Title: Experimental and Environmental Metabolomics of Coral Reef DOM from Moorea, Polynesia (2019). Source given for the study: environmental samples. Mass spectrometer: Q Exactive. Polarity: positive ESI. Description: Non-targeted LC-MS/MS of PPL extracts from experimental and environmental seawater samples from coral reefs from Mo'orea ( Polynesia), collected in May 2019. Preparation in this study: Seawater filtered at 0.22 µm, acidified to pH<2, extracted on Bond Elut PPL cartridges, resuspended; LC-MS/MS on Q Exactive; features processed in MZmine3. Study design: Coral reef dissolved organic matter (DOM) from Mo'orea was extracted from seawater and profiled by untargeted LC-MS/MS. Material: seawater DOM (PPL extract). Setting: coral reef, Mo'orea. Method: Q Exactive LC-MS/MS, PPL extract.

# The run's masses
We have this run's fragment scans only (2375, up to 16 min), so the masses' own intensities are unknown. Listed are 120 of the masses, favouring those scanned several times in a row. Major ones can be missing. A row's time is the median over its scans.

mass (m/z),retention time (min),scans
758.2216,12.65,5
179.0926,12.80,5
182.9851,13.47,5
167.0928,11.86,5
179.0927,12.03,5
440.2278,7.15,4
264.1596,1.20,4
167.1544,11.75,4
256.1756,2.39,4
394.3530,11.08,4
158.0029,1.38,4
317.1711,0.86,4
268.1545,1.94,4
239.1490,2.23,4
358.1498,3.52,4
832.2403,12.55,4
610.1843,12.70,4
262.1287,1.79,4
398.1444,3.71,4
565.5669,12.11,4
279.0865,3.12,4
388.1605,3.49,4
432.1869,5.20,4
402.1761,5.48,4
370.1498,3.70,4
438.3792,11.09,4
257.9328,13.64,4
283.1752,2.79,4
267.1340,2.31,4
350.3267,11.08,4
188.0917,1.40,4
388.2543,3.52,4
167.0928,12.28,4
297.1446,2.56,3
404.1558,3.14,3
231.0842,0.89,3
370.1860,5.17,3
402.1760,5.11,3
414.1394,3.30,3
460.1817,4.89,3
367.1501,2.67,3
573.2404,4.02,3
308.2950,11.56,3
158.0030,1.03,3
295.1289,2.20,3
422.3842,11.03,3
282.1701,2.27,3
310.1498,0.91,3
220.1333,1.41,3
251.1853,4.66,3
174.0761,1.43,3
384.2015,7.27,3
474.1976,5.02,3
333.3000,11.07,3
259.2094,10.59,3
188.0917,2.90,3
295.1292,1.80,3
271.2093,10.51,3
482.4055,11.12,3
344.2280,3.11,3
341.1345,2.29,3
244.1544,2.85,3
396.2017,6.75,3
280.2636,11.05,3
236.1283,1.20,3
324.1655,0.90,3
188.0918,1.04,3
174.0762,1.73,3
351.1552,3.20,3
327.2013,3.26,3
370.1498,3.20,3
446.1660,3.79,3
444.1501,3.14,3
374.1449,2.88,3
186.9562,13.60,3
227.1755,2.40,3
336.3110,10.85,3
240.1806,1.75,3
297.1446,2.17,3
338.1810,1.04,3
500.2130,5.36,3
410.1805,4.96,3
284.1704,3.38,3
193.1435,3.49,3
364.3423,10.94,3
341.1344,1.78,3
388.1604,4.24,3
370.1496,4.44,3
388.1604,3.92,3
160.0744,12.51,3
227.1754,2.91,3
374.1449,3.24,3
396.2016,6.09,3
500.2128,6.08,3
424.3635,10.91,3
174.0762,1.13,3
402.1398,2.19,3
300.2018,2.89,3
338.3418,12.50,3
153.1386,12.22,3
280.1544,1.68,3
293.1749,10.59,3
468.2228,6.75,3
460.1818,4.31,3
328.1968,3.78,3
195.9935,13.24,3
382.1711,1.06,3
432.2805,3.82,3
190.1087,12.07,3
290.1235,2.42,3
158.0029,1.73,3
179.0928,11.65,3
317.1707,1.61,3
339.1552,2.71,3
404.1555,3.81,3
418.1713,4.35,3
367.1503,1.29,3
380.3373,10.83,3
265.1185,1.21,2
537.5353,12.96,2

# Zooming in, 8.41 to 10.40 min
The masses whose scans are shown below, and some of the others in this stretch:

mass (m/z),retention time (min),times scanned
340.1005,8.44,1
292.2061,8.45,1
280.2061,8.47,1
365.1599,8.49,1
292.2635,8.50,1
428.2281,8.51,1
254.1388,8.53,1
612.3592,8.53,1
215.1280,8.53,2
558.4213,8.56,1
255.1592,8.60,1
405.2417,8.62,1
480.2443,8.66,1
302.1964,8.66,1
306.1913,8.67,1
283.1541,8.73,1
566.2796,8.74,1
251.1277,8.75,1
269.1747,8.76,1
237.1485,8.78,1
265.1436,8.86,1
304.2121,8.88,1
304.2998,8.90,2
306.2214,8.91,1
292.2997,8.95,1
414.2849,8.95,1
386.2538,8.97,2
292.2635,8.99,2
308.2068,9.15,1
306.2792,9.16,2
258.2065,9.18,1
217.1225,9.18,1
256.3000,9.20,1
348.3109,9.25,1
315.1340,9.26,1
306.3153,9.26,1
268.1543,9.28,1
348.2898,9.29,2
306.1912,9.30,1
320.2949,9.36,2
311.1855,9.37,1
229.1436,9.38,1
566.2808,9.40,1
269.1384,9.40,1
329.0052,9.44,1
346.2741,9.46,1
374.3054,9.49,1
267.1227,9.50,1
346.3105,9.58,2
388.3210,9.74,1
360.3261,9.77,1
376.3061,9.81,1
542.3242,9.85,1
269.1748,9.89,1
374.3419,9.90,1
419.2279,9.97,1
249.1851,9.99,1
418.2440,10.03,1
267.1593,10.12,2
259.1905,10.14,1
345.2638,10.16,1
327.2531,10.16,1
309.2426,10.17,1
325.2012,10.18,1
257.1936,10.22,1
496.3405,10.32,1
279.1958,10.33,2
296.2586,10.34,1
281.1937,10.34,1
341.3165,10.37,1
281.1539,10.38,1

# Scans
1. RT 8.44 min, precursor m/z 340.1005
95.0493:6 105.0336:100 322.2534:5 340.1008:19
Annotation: Tentative composition C19H18NO3S+. Estimated probability 0.74.
Fragment ions:
- 95.0493 C6H7O+
- 105.0336 C7H5O+
- 340.1008 C19H18NO3S+ precursor

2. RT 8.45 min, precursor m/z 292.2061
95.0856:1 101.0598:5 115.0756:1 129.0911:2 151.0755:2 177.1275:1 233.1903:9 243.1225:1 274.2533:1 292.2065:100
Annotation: By mass alone: 129.0911 C7H13O2+, 115.0756 C6H11O2+, 101.0598 C5H9O2+, 95.0856 C7H11+.

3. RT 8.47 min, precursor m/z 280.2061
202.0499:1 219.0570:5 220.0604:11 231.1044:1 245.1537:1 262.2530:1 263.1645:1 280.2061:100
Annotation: Tentative composition C20H26N+. A better scan would help confirm this.

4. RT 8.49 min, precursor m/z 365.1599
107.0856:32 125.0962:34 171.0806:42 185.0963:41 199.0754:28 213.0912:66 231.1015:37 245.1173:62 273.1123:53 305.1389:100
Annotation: The ion is C19H25O7+. Estimated probability 0.98.
Fragment ions:
- 107.0856 C8H11+
- 125.0962 C8H13O+
- 171.0806 C12H11O+
- 185.0963 C13H13O+
- 199.0754 C13H11O2+
- 213.0912 C14H13O2+
- 231.1015 C14H15O3+
- 245.1173 C15H17O3+
- 273.1123 C16H17O4+
- 305.1389 C17H21O5+

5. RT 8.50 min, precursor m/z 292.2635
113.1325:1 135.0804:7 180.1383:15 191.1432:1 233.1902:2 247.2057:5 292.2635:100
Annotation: Likely formula C19H33NO ([M+H]+, ion C19H34NO+). Estimated probability 0.98. Likely class: Benzene and substituted derivatives.
Fragment ions:
- 113.1325 C8H17+
- 135.0804 C9H11O+
- 180.1383 C11H18NO+
- 191.1432 C13H19O+
- 233.1902 C16H25O+
- 247.2057 C17H27O+
- 292.2635 C19H34NO+ precursor

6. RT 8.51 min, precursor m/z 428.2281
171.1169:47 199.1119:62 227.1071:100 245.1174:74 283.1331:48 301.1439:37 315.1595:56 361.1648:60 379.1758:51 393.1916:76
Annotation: Likely formula C21H30O8 ([M+NH4]+, ion C21H34NO8+). Estimated probability 0.98.
Fragment ions:
- 171.1169 C13H15+
- 199.1119 C14H15O+
- 227.1071 C15H15O2+
- 283.1331 C18H19O3+
- 301.1439 C18H21O4+
- 315.1595 C19H23O4+
- 361.1648 C20H25O6+
- 379.1758 C20H27O7+
- 393.1916 C21H29O7+

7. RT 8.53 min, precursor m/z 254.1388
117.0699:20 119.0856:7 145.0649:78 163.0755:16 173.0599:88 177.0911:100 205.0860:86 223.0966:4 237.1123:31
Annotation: The ion is C13H20NO4+. Estimated probability 1.00.
Fragment ions:
- 117.0699 C9H9+
- 119.0856 C9H11+
- 145.0649 C10H9O+
- 163.0755 C10H11O2+
- 173.0599 C11H9O2+
- 177.0911 C11H13O2+
- 205.0860 C12H13O3+
- 223.0966 C12H15O4+
- 237.1123 C13H17O4+

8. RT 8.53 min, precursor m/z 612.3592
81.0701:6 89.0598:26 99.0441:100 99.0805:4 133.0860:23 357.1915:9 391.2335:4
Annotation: Likely formula C28H50O13 ([M+NH4]+, ion C28H54NO13+). Estimated probability 0.98. Likely class: Carboxylic acids and derivatives.
Fragment ions:
- 81.0701 C6H9+
- 89.0598 C4H9O2+
- 99.0441 C5H7O2+
- 99.0805 C6H11O+
- 133.0860 C6H13O3+
- 391.2335 C19H35O8+

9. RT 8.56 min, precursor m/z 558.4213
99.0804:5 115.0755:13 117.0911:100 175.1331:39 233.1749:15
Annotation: [M+NH4]+ of C27H56O10; best candidate, uncertain: PPG (9), CC(O)COC(C)COC(C)COC(C)COC(C)COC(C)COC(C)COC(C)COC(C)CO. Estimated probability 0.65.
Possible structures for C27H56O10 [M+NH4]+ (probability):
- PPG (9), CC(O)COC(C)COC(C)COC(C)COC(C)COC(C)COC(C)COC(C)COC(C)CO (0.65)
- other (0.35)
Fragment ions:
- 99.0804 C6H11O+
- 115.0755 C6H11O2+
- 117.0911 C6H13O2+
- 175.1331 C9H19O3+
- 233.1749 C12H25O4+

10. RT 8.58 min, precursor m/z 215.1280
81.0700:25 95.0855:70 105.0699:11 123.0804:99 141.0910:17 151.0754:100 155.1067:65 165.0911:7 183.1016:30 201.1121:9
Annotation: The ion is C11H19O4+. Estimated probability 1.00.
Fragment ions:
- 81.0700 C6H9+
- 95.0855 C7H11+
- 105.0699 C8H9+
- 123.0804 C8H11O+
- 141.0910 C8H13O2+
- 151.0754 C9H11O2+
- 155.1067 C9H15O2+
- 165.0911 C10H13O2+
- 183.1016 C10H15O3+
- 201.1121 C10H17O4+

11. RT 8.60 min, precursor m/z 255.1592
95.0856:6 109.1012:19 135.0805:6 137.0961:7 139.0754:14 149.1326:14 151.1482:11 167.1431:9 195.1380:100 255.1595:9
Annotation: The ion is C14H23O4+. Estimated probability 0.99.
Fragment ions:
- 95.0856 C7H11+
- 109.1012 C8H13+
- 135.0805 C9H11O+
- 137.0961 C9H13O+
- 139.0754 C8H11O2+
- 149.1326 C11H17+
- 151.1482 C11H19+
- 167.1431 C11H19O+
- 195.1380 C12H19O2+
- 255.1595 C14H23O4+ precursor

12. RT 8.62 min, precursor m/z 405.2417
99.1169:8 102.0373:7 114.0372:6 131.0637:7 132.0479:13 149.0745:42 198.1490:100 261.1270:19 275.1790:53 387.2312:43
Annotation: Likely formula C19H36N2O5S ([M+H]+, ion C19H37N2O5S+). Estimated probability 1.00. Likely class: Fatty Acyls.
Possible structures for C19H36N2O5S [M+H]+ (probability):
- CCCC(CCC)C(=O)SCCNC(=O)CCNC(=O)C(O)C(C)(C)CO (in silico) (0.05)
- CCCCCCCC(=O)N(CCC(=O)NCCS)C(=O)C(O)C(C)(C)CO (0.04)
- CCCCCCCC(=O)SCCNC(=O)CCNC(=O)C(O)C(C)(C)CO (in silico) (0.03)
- other (0.88)
Fragment ions:
- 99.1169 C7H15+
- 102.0373 C4H8NS+
- 114.0372 C5H8NS+
- 131.0637 C5H11N2S+
- 132.0479 C5H10NOS+
- 149.0745 C5H13N2OS+
- 198.1490 C11H20NO2+
- 261.1270 C11H21N2O3S+
- 275.1790 C13H27N2O2S+
- 387.2312 C19H35N2O4S+

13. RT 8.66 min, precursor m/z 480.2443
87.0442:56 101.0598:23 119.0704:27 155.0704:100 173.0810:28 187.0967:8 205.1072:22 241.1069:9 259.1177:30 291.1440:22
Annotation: Likely formula C21H34O11 ([M+NH4]+, ion C21H38NO11+). Estimated probability 0.99. Likely class: Carboxylic acids and derivatives.
Possible structures for C21H34O11 [M+NH4]+ (probability):
- COC(=O)CC(C)OC(=O)CC(C)OC(=O)CC(C)OC(=O)CC(C)OC(=O)CC(C)O (in silico) (0.18)
- other (0.82)
Fragment ions:
- 87.0442 C4H7O2+
- 101.0598 C5H9O2+
- 119.0704 C5H11O3+
- 155.0704 C8H11O3+
- 173.0810 C8H13O4+
- 187.0967 C9H15O4+
- 205.1072 C9H17O5+
- 241.1069 C12H17O5+
- 259.1177 C12H19O6+
- 291.1440 C13H23O7+

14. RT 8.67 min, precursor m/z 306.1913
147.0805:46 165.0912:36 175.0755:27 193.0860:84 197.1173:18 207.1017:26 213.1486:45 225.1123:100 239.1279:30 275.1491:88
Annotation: The ion is C14H28NO6+. Estimated probability 1.00.
Fragment ions:
- 147.0805 C10H11O+
- 165.0912 C10H13O2+
- 175.0755 C11H11O2+
- 193.0860 C11H13O3+
- 197.1173 C11H17O3+
- 207.1017 C12H15O3+
- 213.1486 C12H21O3+
- 225.1123 C12H17O4+
- 239.1279 C13H19O4+
- 275.1491 C13H23O6+

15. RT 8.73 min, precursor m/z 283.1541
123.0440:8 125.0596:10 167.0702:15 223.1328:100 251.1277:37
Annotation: The ion is C15H23O5+. Estimated probability 1.00.
Fragment ions:
- 123.0440 C7H7O2+
- 125.0596 C7H9O2+
- 167.0702 C9H11O3+
- 223.1328 C13H19O3+
- 251.1277 C14H19O4+

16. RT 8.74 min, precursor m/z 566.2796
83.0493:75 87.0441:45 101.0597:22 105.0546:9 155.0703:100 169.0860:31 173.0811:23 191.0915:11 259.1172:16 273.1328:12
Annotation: Likely formula C25H40O13 ([M+NH4]+, ion C25H44NO13+). Estimated probability 0.99. Likely class: Carboxylic acids and derivatives.
Fragment ions:
- 83.0493 C5H7O+
- 87.0441 C4H7O2+
- 101.0597 C5H9O2+
- 105.0546 C4H9O3+
- 155.0703 C8H11O3+
- 169.0860 C9H13O3+
- 173.0811 C8H13O4+
- 191.0915 C8H15O5+
- 259.1172 C12H19O6+
- 273.1328 C13H21O6+

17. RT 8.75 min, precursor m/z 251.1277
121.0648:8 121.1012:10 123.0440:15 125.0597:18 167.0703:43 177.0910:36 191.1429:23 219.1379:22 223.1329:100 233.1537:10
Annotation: The ion is C14H19O4+. Estimated probability 1.00.
Fragment ions:
- 121.0648 C8H9O+
- 121.1012 C9H13+
- 123.0440 C7H7O2+
- 125.0597 C7H9O2+
- 167.0703 C9H11O3+
- 177.0910 C11H13O2+
- 223.1329 C13H19O3+

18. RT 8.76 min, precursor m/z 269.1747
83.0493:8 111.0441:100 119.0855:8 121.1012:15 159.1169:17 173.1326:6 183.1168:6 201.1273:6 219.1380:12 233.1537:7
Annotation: Likely formula C15H24O4 ([M+H]+, ion C15H25O4+). Estimated probability 0.75.
Fragment ions:
- 83.0493 C5H7O+
- 111.0441 C6H7O2+
- 119.0855 C9H11+
- 121.1012 C9H13+
- 159.1169 C12H15+
- 173.1326 C13H17+
- 183.1168 C14H15+
- 201.1273 C14H17O+
- 219.1380 C14H19O2+
- 233.1537 C15H21O2+

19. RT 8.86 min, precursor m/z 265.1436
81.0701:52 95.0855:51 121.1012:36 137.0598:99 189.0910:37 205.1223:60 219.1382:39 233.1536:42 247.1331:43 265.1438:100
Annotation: The ion is C15H21O4+. Estimated probability 1.00.
Fragment ions:
- 81.0701 C6H9+
- 95.0855 C7H11+
- 121.1012 C9H13+
- 137.0598 C8H9O2+
- 189.0910 C12H13O2+
- 205.1223 C13H17O2+
- 219.1382 C14H19O2+
- 247.1331 C15H19O3+
- 265.1438 C15H21O4+ precursor

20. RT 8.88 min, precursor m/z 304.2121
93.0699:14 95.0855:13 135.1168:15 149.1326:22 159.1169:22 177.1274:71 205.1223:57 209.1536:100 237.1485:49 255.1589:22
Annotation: The ion is C15H30NO5+. Estimated probability 1.00.
Fragment ions:
- 93.0699 C7H9+
- 95.0855 C7H11+
- 135.1168 C10H15+
- 149.1326 C11H17+
- 159.1169 C12H15+
- 177.1274 C12H17O+
- 205.1223 C13H17O2+
- 209.1536 C13H21O2+
- 237.1485 C14H21O3+
- 255.1589 C14H23O4+

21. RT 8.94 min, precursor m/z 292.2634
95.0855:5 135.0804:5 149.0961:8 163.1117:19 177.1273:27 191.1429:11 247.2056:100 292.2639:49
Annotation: The ion is C19H34NO+. Estimated probability 1.00. Likely class: Benzene and substituted derivatives.
Fragment ions:
- 95.0855 C7H11+
- 135.0804 C9H11O+
- 149.0961 C10H13O+
- 163.1117 C11H15O+
- 177.1273 C12H17O+
- 191.1429 C13H19O+
- 247.2056 C17H27O+
- 292.2639 C19H34NO+ precursor

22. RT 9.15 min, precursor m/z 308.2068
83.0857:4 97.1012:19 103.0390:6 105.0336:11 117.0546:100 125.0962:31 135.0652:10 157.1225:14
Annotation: Likely formula C14H26O6 ([M+NH4]+, ion C14H30NO6+). Estimated probability 0.99.
Fragment ions:
- 83.0857 C6H11+
- 97.1012 C7H13+
- 103.0390 C4H7O3+
- 105.0336 C7H5O+
- 117.0546 C5H9O3+
- 125.0962 C8H13O+
- 135.0652 C5H11O4+
- 157.1225 C9H17O2+

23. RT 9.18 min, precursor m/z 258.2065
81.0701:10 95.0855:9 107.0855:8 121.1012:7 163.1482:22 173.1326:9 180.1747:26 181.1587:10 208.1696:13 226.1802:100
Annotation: The ion is C14H28NO3+. Estimated probability 1.00. Likely class: Fatty Acyls.
Fragment ions:
- 81.0701 C6H9+
- 95.0855 C7H11+
- 107.0855 C8H11+
- 121.1012 C9H13+
- 163.1482 C12H19+
- 173.1326 C13H17+
- 180.1747 C12H22N+
- 181.1587 C12H21O+
- 208.1696 C13H22NO+
- 226.1802 C13H24NO2+

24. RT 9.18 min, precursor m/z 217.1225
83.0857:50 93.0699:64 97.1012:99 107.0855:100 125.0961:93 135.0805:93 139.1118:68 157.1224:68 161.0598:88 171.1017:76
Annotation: The ion is C14H17O2+. Estimated probability 0.99.
Fragment ions:
- 83.0857 C6H11+
- 93.0699 C7H9+
- 97.1012 C7H13+
- 107.0855 C8H11+
- 125.0961 C8H13O+
- 135.0805 C9H11O+
- 161.0598 C10H9O2+

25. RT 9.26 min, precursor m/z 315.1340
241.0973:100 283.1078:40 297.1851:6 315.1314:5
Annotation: Likely formula C17H18N2O4 ([M+H]+, ion C17H19N2O4+). Estimated probability 0.91.
Fragment ions:
- 241.0973 C14H13N2O2+
- 283.1078 C16H15N2O3+
- 315.1314 C17H19N2O4+ precursor

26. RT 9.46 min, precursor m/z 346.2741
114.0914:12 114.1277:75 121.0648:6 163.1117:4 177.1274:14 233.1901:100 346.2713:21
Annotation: The ion is C22H36NO2+. Estimated probability 0.98.
Fragment ions:
- 114.0914 C6H12NO+
- 114.1277 C7H16N+
- 121.0648 C8H9O+
- 163.1117 C11H15O+
- 177.1274 C12H17O+
- 233.1901 C16H25O+
- 346.2713 C22H36NO2+ precursor

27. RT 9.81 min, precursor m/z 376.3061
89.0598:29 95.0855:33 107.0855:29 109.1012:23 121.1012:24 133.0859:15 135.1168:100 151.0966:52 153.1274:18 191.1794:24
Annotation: Likely formula C20H38O5 ([M+NH4]+, ion C20H42NO5+). Estimated probability 0.89.
Fragment ions:
- 95.0855 C7H11+
- 107.0855 C8H11+
- 109.1012 C8H13+
- 121.1012 C9H13+
- 135.1168 C10H15+
- 151.0966 C6H15O4+
- 153.1274 C10H17O+
- 191.1794 C14H23+

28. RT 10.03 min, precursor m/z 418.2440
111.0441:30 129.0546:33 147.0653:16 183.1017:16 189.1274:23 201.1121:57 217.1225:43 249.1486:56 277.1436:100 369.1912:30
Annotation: The ion is C20H36NO8+. Estimated probability 0.98.
Fragment ions:
- 111.0441 C6H7O2+
- 129.0546 C6H9O3+
- 147.0653 C6H11O4+
- 183.1017 C10H15O3+
- 189.1274 C13H17O+
- 201.1121 C10H17O4+
- 217.1225 C14H17O2+
- 369.1912 C19H29O7+

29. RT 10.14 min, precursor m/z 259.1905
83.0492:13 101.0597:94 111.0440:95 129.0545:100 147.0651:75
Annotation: [M+H]+ of C14H26O4; probably Mono(2-ethylhexyl) adipate, CCCCC(CC)COC(=O)CCCCC(=O)O or a near isomer. Estimated probability 0.82. Likely class: Fatty Acyls.
Possible structures for C14H26O4 [M+H]+ (probability):
- Mono(2-ethylhexyl) adipate, CCCCC(CC)COC(=O)CCCCC(=O)O (0.20)
- Diisobutyl adipate, CC(C)COC(=O)CCCCC(=O)OCC(C)C (0.04)
- other (0.76)
Fragment ions:
- 83.0492 C5H7O+
- 101.0597 C5H9O2+
- 111.0440 C6H7O2+
- 129.0545 C6H9O3+
- 147.0651 C6H11O4+

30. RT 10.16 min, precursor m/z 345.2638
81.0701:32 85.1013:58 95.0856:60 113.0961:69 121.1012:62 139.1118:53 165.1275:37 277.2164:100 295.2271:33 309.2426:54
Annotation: A weak lead: FA 18:1;O3 methyl ester, C19H36O5, [M+H]+. Estimated probability 0.54.
Fragment ions:
- 81.0701 C6H9+
- 85.1013 C6H13+
- 95.0856 C7H11+
- 113.0961 C7H13O+
- 121.1012 C9H13+
- 139.1118 C9H15O+
- 165.1275 C11H17O+
- 277.2164 C18H29O2+
- 295.2271 C18H31O3+
- 309.2426 C19H33O3+

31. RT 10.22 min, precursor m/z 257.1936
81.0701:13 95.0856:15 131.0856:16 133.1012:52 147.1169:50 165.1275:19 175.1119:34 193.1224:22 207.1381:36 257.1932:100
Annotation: By mass alone: 95.0856 C7H11+, 81.0701 C6H9+.

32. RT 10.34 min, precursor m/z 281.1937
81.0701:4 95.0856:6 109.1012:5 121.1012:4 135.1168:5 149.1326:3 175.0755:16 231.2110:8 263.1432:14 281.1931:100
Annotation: By mass alone: 149.1326 C11H17+, 135.1168 C10H15+, 121.1012 C9H13+, 109.1012 C8H13+, 95.0856 C7H11+, 81.0701 C6H9+.

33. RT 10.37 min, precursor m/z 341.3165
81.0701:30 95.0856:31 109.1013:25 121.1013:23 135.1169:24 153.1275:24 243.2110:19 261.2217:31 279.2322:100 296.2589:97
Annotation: Tentative composition C20H41N2O2+. Another ion of the same compound would help confirm this. Estimated probability 0.80.
Fragment ions:
- 81.0701 C6H9+
- 95.0856 C7H11+
- 109.1013 C8H13+
- 121.1013 C9H13+
- 135.1169 C10H15+
- 153.1275 C10H17O+
- 296.2589 C18H34NO2+

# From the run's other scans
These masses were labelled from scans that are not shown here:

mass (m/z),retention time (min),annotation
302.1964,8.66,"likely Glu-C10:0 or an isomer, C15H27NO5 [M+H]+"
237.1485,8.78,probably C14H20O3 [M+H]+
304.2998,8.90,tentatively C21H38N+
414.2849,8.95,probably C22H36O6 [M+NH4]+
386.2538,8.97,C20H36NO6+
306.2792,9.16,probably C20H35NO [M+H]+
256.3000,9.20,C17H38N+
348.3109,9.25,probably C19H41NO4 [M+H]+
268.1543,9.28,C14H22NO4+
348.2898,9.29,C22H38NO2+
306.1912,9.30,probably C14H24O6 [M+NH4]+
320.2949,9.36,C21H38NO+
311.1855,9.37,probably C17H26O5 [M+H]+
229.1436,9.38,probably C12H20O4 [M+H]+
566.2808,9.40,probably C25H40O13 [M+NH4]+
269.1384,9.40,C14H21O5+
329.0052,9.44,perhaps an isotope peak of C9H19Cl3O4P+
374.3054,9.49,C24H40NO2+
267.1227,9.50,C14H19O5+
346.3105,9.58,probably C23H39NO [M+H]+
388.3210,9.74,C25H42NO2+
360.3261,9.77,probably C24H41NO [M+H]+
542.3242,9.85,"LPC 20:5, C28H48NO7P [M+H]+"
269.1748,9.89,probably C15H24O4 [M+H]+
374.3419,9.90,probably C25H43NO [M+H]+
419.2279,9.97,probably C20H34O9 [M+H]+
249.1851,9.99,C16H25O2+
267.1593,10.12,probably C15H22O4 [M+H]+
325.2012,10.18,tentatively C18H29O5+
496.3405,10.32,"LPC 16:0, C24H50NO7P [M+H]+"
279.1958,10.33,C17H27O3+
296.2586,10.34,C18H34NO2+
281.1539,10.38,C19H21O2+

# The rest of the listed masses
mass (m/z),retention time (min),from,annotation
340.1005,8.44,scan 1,tentatively C19H18NO3S+
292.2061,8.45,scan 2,unlabelled
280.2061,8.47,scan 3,tentatively C20H26N+
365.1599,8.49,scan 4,C19H25O7+
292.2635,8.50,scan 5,probably C19H33NO [M+H]+
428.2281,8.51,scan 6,probably C21H30O8 [M+NH4]+
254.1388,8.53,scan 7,C13H20NO4+
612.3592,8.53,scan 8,probably C28H50O13 [M+NH4]+
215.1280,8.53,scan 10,C11H19O4+
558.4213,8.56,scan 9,"tentatively PPG (9), C27H56O10 [M+NH4]+, usually a lab contaminant"
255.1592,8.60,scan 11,C14H23O4+
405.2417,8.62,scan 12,probably C19H36N2O5S [M+H]+
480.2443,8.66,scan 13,probably C21H34O11 [M+NH4]+
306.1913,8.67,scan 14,C14H28NO6+
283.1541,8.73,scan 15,C15H23O5+
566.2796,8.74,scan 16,probably C25H40O13 [M+NH4]+
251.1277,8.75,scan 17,C14H19O4+
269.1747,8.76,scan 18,probably C15H24O4 [M+H]+
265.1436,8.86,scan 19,C15H21O4+
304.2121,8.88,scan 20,C15H30NO5+
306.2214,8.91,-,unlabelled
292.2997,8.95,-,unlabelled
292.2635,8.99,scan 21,C19H34NO+
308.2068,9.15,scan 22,probably C14H26O6 [M+NH4]+
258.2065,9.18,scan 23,C14H28NO3+
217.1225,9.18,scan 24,C14H17O2+
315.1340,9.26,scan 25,probably C17H18N2O4 [M+H]+
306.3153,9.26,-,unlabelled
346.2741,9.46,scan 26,C22H36NO2+
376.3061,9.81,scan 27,probably C20H38O5 [M+NH4]+
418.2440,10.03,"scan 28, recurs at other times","C20H36NO8+ (perhaps background, or a peak's tail)"
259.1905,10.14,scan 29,"likely Mono(2-ethylhexyl) adipate or an isomer, C14H26O4 [M+H]+, usually a lab contaminant"
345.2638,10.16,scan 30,"tentatively FA 18:1;O3 methyl ester, C19H36O5 [M+H]+"
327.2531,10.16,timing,probably [M+H-H2O]+ of the molecule that gives 345.2638 (tentatively FA 18:1;O3 methyl ester)
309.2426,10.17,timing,probably [M+H-2H2O]+ of the molecule that gives 345.2638 (tentatively FA 18:1;O3 methyl ester)
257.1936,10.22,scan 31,unlabelled
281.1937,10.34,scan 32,unlabelled
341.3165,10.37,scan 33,tentatively C20H41N2O2+

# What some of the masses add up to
- At 10.16 min, 3 masses probably come from one molecule, tentatively FA 18:1;O3 methyl ester (C19H36O5): 345.2638 [M+H]+, 327.2531 [M+H-H2O]+ and 309.2426 [M+H-2H2O]+.